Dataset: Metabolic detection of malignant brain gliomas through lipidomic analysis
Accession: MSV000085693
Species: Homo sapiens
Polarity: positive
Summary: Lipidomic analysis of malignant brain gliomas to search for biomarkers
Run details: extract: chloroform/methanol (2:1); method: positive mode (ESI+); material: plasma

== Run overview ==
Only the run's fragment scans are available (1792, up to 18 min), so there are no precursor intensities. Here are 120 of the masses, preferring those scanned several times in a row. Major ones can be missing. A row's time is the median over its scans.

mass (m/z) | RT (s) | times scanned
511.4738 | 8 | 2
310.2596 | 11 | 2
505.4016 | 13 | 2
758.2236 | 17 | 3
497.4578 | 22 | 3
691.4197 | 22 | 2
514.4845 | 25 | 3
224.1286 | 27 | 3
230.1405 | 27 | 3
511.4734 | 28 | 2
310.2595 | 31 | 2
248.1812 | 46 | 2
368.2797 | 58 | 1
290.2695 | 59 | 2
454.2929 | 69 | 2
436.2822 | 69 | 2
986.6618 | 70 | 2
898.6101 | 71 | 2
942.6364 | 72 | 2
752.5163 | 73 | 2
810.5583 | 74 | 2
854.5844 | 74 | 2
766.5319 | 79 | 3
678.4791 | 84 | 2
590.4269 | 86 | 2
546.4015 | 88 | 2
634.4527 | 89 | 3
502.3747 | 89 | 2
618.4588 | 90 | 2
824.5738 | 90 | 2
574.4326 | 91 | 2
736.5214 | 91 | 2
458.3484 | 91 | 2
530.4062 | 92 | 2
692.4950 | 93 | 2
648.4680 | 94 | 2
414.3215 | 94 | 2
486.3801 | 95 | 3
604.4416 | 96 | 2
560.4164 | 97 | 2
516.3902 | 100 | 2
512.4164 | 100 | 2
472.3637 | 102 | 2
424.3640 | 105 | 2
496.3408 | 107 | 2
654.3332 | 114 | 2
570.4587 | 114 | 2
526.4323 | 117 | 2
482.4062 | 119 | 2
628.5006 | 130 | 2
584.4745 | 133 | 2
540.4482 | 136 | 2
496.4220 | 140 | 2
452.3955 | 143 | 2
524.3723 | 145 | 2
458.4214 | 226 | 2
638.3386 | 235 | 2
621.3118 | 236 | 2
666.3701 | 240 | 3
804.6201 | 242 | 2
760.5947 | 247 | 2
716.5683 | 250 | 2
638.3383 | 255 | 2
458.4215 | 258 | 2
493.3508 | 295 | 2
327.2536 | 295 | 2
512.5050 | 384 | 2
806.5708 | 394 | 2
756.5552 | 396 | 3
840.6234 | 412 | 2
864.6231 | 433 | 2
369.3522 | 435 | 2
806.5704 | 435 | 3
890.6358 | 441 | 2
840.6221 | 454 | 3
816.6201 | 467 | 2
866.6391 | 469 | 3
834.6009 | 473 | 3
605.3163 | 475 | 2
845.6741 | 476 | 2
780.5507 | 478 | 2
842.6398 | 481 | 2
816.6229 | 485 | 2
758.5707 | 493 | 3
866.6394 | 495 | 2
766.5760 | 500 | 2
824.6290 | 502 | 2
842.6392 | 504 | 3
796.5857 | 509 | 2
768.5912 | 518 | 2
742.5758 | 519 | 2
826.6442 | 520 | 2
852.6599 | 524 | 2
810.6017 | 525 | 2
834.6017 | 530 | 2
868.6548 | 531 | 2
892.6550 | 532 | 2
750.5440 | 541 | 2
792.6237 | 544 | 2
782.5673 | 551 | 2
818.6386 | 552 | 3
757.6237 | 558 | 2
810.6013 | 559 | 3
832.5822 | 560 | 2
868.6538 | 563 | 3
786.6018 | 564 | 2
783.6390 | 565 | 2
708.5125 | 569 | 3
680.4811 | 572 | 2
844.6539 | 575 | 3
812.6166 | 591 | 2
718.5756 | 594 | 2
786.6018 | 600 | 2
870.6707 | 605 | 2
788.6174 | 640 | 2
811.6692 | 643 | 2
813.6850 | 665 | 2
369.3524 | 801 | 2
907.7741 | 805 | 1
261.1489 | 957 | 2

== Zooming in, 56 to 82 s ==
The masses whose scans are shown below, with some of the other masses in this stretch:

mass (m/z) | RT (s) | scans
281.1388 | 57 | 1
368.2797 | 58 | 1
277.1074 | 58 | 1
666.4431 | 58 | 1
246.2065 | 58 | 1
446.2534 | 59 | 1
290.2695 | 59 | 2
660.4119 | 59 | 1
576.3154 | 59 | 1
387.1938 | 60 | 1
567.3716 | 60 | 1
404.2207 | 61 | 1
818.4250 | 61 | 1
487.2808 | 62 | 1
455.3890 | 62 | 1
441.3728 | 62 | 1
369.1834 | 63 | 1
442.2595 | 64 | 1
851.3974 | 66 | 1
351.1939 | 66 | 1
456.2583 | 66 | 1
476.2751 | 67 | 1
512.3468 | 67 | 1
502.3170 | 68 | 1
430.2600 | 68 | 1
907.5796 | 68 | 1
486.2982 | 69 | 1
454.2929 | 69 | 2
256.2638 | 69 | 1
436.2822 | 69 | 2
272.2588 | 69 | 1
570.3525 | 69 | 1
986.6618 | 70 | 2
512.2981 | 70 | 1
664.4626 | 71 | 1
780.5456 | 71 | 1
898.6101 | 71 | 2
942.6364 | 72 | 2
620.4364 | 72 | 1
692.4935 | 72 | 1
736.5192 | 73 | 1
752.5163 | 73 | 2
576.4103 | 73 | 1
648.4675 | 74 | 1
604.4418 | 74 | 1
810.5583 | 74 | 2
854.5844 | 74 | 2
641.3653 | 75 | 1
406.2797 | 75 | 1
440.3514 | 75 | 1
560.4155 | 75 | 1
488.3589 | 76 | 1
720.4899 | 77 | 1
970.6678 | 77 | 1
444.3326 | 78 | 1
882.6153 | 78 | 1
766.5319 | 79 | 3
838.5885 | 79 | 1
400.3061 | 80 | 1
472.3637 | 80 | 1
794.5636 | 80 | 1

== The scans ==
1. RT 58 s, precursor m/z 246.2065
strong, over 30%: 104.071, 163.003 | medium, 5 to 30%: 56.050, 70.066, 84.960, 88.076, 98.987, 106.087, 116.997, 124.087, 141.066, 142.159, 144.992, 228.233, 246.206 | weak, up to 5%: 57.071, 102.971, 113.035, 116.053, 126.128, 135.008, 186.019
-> Small ions: 106.087 C4H12NO2+, 104.071 C4H10NO2+, 88.076 C4H10NO+, 70.066 C4H8N+. Formula: undetermined. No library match.

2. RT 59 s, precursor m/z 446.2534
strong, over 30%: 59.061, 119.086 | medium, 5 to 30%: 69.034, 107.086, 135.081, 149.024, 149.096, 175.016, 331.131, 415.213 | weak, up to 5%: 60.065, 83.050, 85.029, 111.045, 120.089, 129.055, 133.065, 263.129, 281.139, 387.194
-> C25H36NO6+; most likely C25H32O6 as [M+NH4]+. No structure assigned. A better scan would help confirm this. (p = 0.78).
Annotated peaks: 415.213 C24H31O6+ (loss of CH5N); 149.096 C10H13O+; 149.024 C8H5O3+; 135.081 C9H11O+; 119.086 C9H11+; 111.045 C6H7O2+; 107.086 C8H11+; 83.050 C5H7O+; 69.034 C4H5O+
Candidates for C25H32O6 [M+NH4]+, with the chance of each: Cc1ccc(C2OC(C(O)CO)C3OC(c4ccc(C)c(C)c4)OC(C)C3O2)cc1C 0.11; Cc1ccc(C2OC3COC(c4ccc(C(C)C)cc4)OC3C(C(O)CO)O2)cc1C 0.07; Cc1ccc(C2OCC3OC(c4ccc(C(C)C)cc4)OC(C(O)CO)C3O2)cc1C 0.04; something else 0.78

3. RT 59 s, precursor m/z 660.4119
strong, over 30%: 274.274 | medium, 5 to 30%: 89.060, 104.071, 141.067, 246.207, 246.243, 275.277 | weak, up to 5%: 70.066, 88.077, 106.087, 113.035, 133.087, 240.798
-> Small ions: 141.067 C6H9N2O2+, 104.071 C4H10NO2+, 89.060 C4H9O2+. Formula: undetermined. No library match.

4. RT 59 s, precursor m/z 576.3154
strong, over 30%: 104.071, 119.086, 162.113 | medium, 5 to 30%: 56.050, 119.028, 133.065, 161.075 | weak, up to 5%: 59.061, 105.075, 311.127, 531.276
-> Small ions: 119.086 C9H11+, 104.071 C4H10NO2+. Formula: undetermined. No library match.

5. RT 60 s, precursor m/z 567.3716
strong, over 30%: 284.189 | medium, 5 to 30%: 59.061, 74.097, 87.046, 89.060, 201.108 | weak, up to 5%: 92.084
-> The ion at 284.189 would be the monomer if this is a proton-bound dimer. Small ions: 89.060 C4H9O2+, 74.097 C4H12N+. Formula: undetermined. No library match.

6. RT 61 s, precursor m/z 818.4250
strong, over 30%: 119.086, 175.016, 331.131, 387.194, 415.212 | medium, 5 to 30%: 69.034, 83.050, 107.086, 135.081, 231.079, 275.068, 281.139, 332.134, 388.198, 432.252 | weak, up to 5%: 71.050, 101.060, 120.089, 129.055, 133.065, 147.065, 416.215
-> Small ions: 135.081 C9H11O+, 119.086 C9H11+, 107.086 C8H11+, 83.050 C5H7O+. Formula: undetermined. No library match.

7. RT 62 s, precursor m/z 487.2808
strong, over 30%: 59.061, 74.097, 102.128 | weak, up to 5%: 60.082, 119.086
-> Small ions: 102.128 C6H16N+, 74.097 C4H12N+. Formula: undetermined. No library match.

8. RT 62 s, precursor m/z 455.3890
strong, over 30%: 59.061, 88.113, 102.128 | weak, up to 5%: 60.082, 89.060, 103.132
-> Small ions: 102.128 C6H16N+, 88.113 C5H14N+. Formula: undetermined. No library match.

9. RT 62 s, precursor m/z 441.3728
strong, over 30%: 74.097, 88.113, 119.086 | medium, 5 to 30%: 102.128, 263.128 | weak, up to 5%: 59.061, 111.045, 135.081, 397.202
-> Small ions: 119.086 C9H11+, 102.128 C6H16N+, 88.113 C5H14N+, 74.097 C4H12N+. Formula: undetermined. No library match.

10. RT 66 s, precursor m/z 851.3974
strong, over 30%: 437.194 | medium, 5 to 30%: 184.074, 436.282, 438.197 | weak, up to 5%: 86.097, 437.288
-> Ion formula probably C48H60NaO12+. (p = 0.73).
Annotated peaks: 437.194 C24H30NaO6+

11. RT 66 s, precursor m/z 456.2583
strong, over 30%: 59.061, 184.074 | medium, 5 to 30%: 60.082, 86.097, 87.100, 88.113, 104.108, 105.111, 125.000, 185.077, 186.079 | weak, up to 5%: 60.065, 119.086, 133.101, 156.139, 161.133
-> Small ions: 104.108 C5H14NO+, 88.113 C5H14N+, 86.097 C5H12N+. Formula: undetermined. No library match.

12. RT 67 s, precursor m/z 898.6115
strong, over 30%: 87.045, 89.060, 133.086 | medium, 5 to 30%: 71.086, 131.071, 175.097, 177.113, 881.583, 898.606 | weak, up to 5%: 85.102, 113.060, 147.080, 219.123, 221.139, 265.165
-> C45H88NO16+; most likely C45H84O16 as [M+NH4]+. No structure assigned. (p = 0.84).
Annotated peaks: 898.606 C45H88NO16+ (precursor); 221.139 C10H21O5+; 219.123 C10H19O5+; 177.113 C8H17O4+; 175.097 C8H15O4+; 133.086 C6H13O3+; 131.071 C6H11O3+; 89.060 C4H9O2+; 87.045 C4H7O2+; 71.086 C5H11+
Candidates for C45H84O16 [M+NH4]+, with the chance of each: CCCCCCCCCc1ccc(OCCOCCOCCOCCOCCOCCOCCOCCOCCOCCOCCOCCOCCOCCOCCO)cc1 0.44; CCCCCCC(C)(C)c1ccc(OCCOCCOCCOCCOCCOCCOCCOCCOCCOCCOCCOCCOCCOCCOCCO)cc1 0.07; CCC(C)CCC(CC)c1ccc(OCCOCCOCCOCCOCCOCCOCCOCCOCCOCCOCCOCCOCCOCCOCCO)cc1 0.05; CCCCCCCCCc1ccccc1OCCOCCOCCOCCOCCOCCOCCOCCOCCOCCOCCOCCOCCOCCOCCO 0.04; something else 0.40

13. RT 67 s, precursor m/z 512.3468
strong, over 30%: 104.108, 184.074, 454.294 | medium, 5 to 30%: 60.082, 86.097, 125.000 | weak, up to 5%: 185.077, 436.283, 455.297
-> Small ions: 104.108 C5H14NO+, 86.097 C5H12N+. Formula: undetermined. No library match.

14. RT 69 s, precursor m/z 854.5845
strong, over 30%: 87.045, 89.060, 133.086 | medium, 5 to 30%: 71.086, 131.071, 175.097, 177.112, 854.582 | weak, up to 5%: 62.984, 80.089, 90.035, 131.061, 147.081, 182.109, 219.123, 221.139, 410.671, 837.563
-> Tentatively CCCCCCCCCc1ccc(OCCOCCOCCOCCOCCOCCOCCOCCOCCOCCOCCOCCOCCOCCO)cc1 or a related isomer (C43H80O15, [M+NH4]+). (p = 0.52).
Annotated peaks: 854.582 C43H84NO15+ (precursor); 221.139 C10H21O5+; 177.112 C8H17O4+; 175.097 C8H15O4+; 133.086 C6H13O3+; 131.071 C6H11O3+; 89.060 C4H9O2+; 87.045 C4H7O2+; 71.086 C5H11+
Candidates for C43H80O15 [M+NH4]+, with the chance of each: CCCCCCCCCc1ccc(OCCOCCOCCOCCOCCOCCOCCOCCOCCOCCOCCOCCOCCOCCO)cc1 0.32; CCC(C)CCC(CC)c1ccc(OCCOCCOCCOCCOCCOCCOCCOCCOCCOCCOCCOCCOCCOCCO)cc1 0.06; CCCCCCC(C)(C)c1ccc(OCCOCCOCCOCCOCCOCCOCCOCCOCCOCCOCCOCCOCCOCCO)cc1 0.04; something else 0.58

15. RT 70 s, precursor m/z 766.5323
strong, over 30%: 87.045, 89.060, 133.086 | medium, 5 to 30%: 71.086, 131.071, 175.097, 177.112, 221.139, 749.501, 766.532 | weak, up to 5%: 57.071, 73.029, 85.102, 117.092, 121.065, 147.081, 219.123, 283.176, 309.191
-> [M+NH4]+ of C39H72O13; best candidate, uncertain: CCCCCCCCCc1ccc(OCCOCCOCCOCCOCCOCCOCCOCCOCCOCCOCCOCCO)cc1. (p = 0.54).
Annotated peaks: 766.532 C39H76NO13+ (precursor); 221.139 C10H21O5+; 177.112 C8H17O4+; 175.097 C8H15O4+; 147.081 C10H11O+; 133.086 C6H13O3+; 131.071 C6H11O3+; 89.060 C4H9O2+; 87.045 C4H7O2+; 71.086 C5H11+
Candidates for C39H72O13 [M+NH4]+, with the chance of each: CCCCCCCCCc1ccc(OCCOCCOCCOCCOCCOCCOCCOCCOCCOCCOCCOCCO)cc1 0.54; something else 0.46

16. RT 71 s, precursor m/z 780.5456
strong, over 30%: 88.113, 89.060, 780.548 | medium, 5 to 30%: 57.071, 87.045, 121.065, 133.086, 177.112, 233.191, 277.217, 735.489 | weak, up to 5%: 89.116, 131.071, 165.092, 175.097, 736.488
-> Losses from the precursor: C2H7N to 735.489. Small ions: 165.092 C10H13O2+, 133.086 C6H13O3+, 131.071 C6H11O3+, 121.065 C8H9O+, 89.060 C4H9O2+, 88.113 C5H14N+, 87.045 C4H7O2+. Formula: undetermined. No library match.

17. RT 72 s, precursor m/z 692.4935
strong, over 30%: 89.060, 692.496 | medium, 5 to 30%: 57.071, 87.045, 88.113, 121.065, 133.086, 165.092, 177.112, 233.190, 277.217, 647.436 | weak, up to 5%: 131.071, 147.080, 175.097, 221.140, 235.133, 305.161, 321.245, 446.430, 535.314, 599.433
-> Losses from the precursor: C2H7N to 647.436. Small ions: 133.086 C6H13O3+, 131.071 C6H11O3+, 121.065 C8H9O+, 89.060 C4H9O2+, 88.113 C5H14N+, 87.045 C4H7O2+. Formula: undetermined. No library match.

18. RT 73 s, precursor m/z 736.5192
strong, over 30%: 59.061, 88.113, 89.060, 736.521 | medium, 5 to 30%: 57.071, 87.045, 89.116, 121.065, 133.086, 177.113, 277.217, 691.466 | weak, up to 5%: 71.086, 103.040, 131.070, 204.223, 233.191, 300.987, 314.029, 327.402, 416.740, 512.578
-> Ion formula probably C38H74NO12+. (p = 0.61).
Annotated peaks: 736.521 C38H74NO12+ (precursor); 691.466 C36H67O12+ (loss of C2H7N); 277.217 C18H29O2+; 233.191 C16H25O+; 177.113 C8H17O4+; 133.086 C6H13O3+; 121.065 C8H9O+; 103.040 C4H7O3+; 89.060 C4H9O2+; 87.045 C4H7O2+; 71.086 C5H11+; 57.071 C4H9+

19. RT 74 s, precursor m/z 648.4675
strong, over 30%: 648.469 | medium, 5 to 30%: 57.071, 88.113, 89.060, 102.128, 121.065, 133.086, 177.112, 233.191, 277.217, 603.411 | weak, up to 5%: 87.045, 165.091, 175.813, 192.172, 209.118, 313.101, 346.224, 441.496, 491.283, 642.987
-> The ion is C34H66NO10+. A better scan would help confirm this. (p = 0.90).
Annotated peaks: 648.469 C34H66NO10+ (precursor); 346.224 C17H32NO6+; 277.217 C18H29O2+; 233.191 C16H25O+; 209.118 C12H17O3+; 165.091 C10H13O2+; 121.065 C8H9O+; 87.045 C4H7O2+; 57.071 C4H9+

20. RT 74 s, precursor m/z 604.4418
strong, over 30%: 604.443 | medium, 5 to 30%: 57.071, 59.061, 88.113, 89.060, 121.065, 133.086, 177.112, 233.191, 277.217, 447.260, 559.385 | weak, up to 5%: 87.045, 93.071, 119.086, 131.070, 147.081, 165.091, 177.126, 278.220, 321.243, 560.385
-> Ion formula probably C32H62NO9+. A better scan would help confirm this. (p = 0.57).
Annotated peaks: 604.443 C32H62NO9+ (precursor); 559.385 C30H55O9+ (loss of C2H7N); 447.260 C22H39O9+; 277.217 C18H29O2+; 233.191 C16H25O+; 165.091 C10H13O2+; 147.081 C10H11O+; 131.070 C6H11O3+; 121.065 C8H9O+; 119.086 C9H11+; 93.071 C7H9+; 87.045 C4H7O2+; 57.071 C4H9+
Candidates for C32H58O9 [M+NH4]+, with the chance of each: CCOCCOCCOCCOCCOCCOCCOCCOCCOc1ccc(C(C)(C)CC(C)(C)C)cc1 (in silico) 0.10; something else 0.90

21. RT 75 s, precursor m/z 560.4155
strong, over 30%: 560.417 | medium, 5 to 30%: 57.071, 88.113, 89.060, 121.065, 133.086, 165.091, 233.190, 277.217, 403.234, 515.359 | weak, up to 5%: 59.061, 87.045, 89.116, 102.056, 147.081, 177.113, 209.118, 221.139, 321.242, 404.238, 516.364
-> Ion formula probably C30H58NO8+. (p = 0.74).
Annotated peaks: 560.417 C30H58NO8+ (precursor); 515.359 C28H51O8+ (loss of C2H7N); 403.234 C20H35O8+; 209.118 C12H17O3+; 165.091 C10H13O2+; 147.081 C10H11O+; 121.065 C8H9O+; 87.045 C4H7O2+; 57.071 C4H9+

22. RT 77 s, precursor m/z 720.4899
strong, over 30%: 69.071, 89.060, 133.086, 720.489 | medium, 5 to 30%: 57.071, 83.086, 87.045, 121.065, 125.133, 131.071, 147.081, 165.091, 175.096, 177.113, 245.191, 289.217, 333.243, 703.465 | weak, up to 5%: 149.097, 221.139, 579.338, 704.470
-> Losses from the precursor: NH3 to 703.465. Small ions: 133.086 C6H13O3+, 131.071 C6H11O3+, 125.133 C9H17+, 121.065 C8H9O+, 89.060 C4H9O2+, 87.045 C4H7O2+, 83.086 C6H11+, 69.071 C5H9+. Formula: undetermined. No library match.

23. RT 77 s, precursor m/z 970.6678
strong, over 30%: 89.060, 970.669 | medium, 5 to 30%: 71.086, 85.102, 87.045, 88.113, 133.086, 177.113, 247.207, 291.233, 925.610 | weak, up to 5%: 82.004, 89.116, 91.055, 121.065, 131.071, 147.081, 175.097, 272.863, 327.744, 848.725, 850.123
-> Small ions: 147.081 C10H11O+, 133.086 C6H13O3+, 131.071 C6H11O3+, 121.065 C8H9O+, 89.060 C4H9O2+, 88.113 C5H14N+, 87.045 C4H7O2+, 85.102 C6H13+, 71.086 C5H11+. Formula: undetermined. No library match.

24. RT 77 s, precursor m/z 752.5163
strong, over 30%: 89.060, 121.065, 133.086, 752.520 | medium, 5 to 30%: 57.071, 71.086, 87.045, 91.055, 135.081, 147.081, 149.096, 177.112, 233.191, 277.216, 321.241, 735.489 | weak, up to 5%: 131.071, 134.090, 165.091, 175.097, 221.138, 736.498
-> [M+NH4]+ of C38H70O13; best candidate, uncertain: CC(C)(C)CC(C)(C)c1ccc(OCCOCCOCCOCCOCCOCCOCCOCCOCCOCCOCCOCCO)cc1. (p = 0.57).
Annotated peaks: 752.520 C38H74NO13+ (precursor); 233.191 C16H25O+; 177.112 C8H17O4+; 149.096 C10H13O+; 147.081 C10H11O+; 135.081 C9H11O+; 133.086 C6H13O3+; 121.065 C8H9O+; 91.055 C7H7+; 89.060 C4H9O2+; 87.045 C4H7O2+; 71.086 C5H11+; 57.071 C4H9+
Candidates for C38H70O13 [M+NH4]+, with the chance of each: CC(C)(C)CC(C)(C)c1ccc(OCCOCCOCCOCCOCCOCCOCCOCCOCCOCCOCCOCCO)cc1 0.57; CCCCCCCCc1ccc(OCCOCCOCCOCCOCCOCCOCCOCCOCCOCCOCCOCCO)cc1 0.08; something else 0.35

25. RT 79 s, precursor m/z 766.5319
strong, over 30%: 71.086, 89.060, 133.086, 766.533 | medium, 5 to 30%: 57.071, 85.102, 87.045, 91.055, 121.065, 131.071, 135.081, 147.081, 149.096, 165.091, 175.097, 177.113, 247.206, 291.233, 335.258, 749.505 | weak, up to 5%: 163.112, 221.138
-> Tentatively CCCCCCCCCc1ccc(OCCOCCOCCOCCOCCOCCOCCOCCOCCOCCOCCOCCO)cc1 or a related isomer (C39H72O13, [M+NH4]+). (p = 0.52).
Annotated peaks: 766.533 C39H76NO13+ (precursor); 291.233 C19H31O2+; 247.206 C17H27O+; 177.113 C8H17O4+; 175.097 C8H15O4+; 165.091 C10H13O2+; 163.112 C11H15O+; 149.096 C10H13O+; 147.081 C10H11O+; 135.081 C9H11O+; 133.086 C6H13O3+; 131.071 C6H11O3+; 121.065 C8H9O+; 91.055 C7H7+; 89.060 C4H9O2+; 87.045 C4H7O2+; 85.102 C6H13+; 71.086 C5H11+; 57.071 C4H9+
Candidates for C39H72O13 [M+NH4]+, with the chance of each: CCCCCCCCCc1ccc(OCCOCCOCCOCCOCCOCCOCCOCCOCCOCCOCCOCCO)cc1 0.33; CCCCCCC(C)(C)c1ccc(OCCOCCOCCOCCOCCOCCOCCOCCOCCOCCOCCOCCO)cc1 0.04; something else 0.63

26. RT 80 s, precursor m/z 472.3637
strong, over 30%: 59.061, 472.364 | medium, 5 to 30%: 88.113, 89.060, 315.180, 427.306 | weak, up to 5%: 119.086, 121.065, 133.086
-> Ion formula probably C26H50NO6+. This spectrum alone may not be enough to confirm it. Much of the strong signal is not assigned to this ion.

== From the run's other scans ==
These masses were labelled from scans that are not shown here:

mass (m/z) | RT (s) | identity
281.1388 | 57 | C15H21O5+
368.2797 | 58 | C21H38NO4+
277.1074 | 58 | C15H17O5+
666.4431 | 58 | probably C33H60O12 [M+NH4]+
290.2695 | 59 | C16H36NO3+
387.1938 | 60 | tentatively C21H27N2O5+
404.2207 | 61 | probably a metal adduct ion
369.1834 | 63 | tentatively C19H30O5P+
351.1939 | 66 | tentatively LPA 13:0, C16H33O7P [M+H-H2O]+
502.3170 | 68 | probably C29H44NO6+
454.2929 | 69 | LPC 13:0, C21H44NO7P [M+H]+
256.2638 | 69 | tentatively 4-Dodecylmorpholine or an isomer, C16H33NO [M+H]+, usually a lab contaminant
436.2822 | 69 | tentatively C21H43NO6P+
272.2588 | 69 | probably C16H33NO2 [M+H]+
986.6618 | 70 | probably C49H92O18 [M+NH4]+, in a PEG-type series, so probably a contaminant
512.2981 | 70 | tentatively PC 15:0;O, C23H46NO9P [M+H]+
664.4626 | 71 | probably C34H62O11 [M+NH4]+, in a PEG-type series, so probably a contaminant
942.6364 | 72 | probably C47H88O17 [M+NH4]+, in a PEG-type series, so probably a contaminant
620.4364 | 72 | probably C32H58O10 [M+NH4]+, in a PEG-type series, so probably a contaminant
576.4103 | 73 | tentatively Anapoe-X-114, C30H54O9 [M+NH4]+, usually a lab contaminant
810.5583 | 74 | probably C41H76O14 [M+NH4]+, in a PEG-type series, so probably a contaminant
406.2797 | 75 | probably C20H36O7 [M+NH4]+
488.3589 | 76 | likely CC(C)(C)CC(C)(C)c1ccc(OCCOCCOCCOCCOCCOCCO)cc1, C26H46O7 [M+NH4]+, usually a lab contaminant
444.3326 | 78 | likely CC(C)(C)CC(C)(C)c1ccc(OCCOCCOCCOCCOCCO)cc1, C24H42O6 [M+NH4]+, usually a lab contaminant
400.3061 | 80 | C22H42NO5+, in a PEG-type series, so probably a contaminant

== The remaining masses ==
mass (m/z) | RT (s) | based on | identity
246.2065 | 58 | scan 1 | no label
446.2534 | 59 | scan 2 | probably C25H32O6 [M+NH4]+
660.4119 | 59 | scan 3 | no label
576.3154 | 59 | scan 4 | no label
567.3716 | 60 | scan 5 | no label
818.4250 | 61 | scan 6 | no label
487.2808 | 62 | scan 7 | no label
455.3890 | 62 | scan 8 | no label
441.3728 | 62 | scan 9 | no label
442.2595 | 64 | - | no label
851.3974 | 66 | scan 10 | tentatively C48H60NaO12+
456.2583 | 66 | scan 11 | no label
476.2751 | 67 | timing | probably [M+Na]+ of the molecule that gives 454.2929 (LPC 13:0)
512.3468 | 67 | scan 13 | no label
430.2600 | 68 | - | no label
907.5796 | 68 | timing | probably [2M+H]+ of the molecule that gives 454.2929 (LPC 13:0)
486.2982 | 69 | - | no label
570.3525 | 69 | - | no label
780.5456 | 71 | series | probably a PEG-type polymer or detergent, in a series 44.026 Da apart in neutral mass
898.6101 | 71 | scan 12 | probably C45H84O16 [M+NH4]+, in a PEG-type series, so probably a contaminant
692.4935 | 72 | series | probably a PEG-type polymer or detergent, in a series 44.026 Da apart in neutral mass
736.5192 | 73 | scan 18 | tentatively C38H74NO12+, in a PEG-type series, so probably a contaminant
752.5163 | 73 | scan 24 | tentatively CC(C)(C)CC(C)(C)c1ccc(OCCOCCOCCOCCOCCOCCOCCOCCOCCOCCOCCOCCO)cc1, C38H70O13 [M+NH4]+, usually a lab contaminant
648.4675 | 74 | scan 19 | probably C34H66NO10+, in a PEG-type series, so probably a contaminant
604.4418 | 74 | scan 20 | tentatively C32H62NO9+, in a PEG-type series, so probably a contaminant
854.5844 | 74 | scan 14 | tentatively CCCCCCCCCc1ccc(OCCOCCOCCOCCOCCOCCOCCOCCOCCOCCOCCOCCOCCOCCO)cc1 or an isomer, C43H80O15 [M+NH4]+, usually a lab contaminant
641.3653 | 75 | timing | probably [M+K]+ of the molecule that gives 620.4364 (C32H58O10), in a PEG-type series, so probably a contaminant
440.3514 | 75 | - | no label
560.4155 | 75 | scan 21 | tentatively C30H58NO8+, in a PEG-type series, so probably a contaminant
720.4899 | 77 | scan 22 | no label
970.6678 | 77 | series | probably a PEG-type polymer or detergent, in a series 44.026 Da apart in neutral mass
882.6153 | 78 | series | probably a PEG-type polymer or detergent, in a series 44.026 Da apart in neutral mass
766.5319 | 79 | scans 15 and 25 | tentatively CCCCCCCCCc1ccc(OCCOCCOCCOCCOCCOCCOCCOCCOCCOCCOCCOCCO)cc1, C39H72O13 [M+NH4]+, usually a lab contaminant
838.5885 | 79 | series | probably a PEG-type polymer or detergent, in a series 44.026 Da apart in neutral mass
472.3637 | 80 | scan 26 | tentatively C26H50NO6+ (the spectrum may be mixed), in a PEG-type series, so probably a contaminant
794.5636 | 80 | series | probably a PEG-type polymer or detergent, in a series 44.026 Da apart in neutral mass

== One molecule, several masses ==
- At 69 s, 3 masses probably come from one molecule, LPC 13:0 (C21H44NO7P): 454.2929 [M+H]+, 476.2751 [M+Na]+ and 907.5796 [2M+H]+.
- At 72 s, 2 masses probably come from one molecule, C32H58O10, in a PEG-type series, so probably a contaminant: 620.4364 [M+NH4]+ and 641.3653 [M+K]+.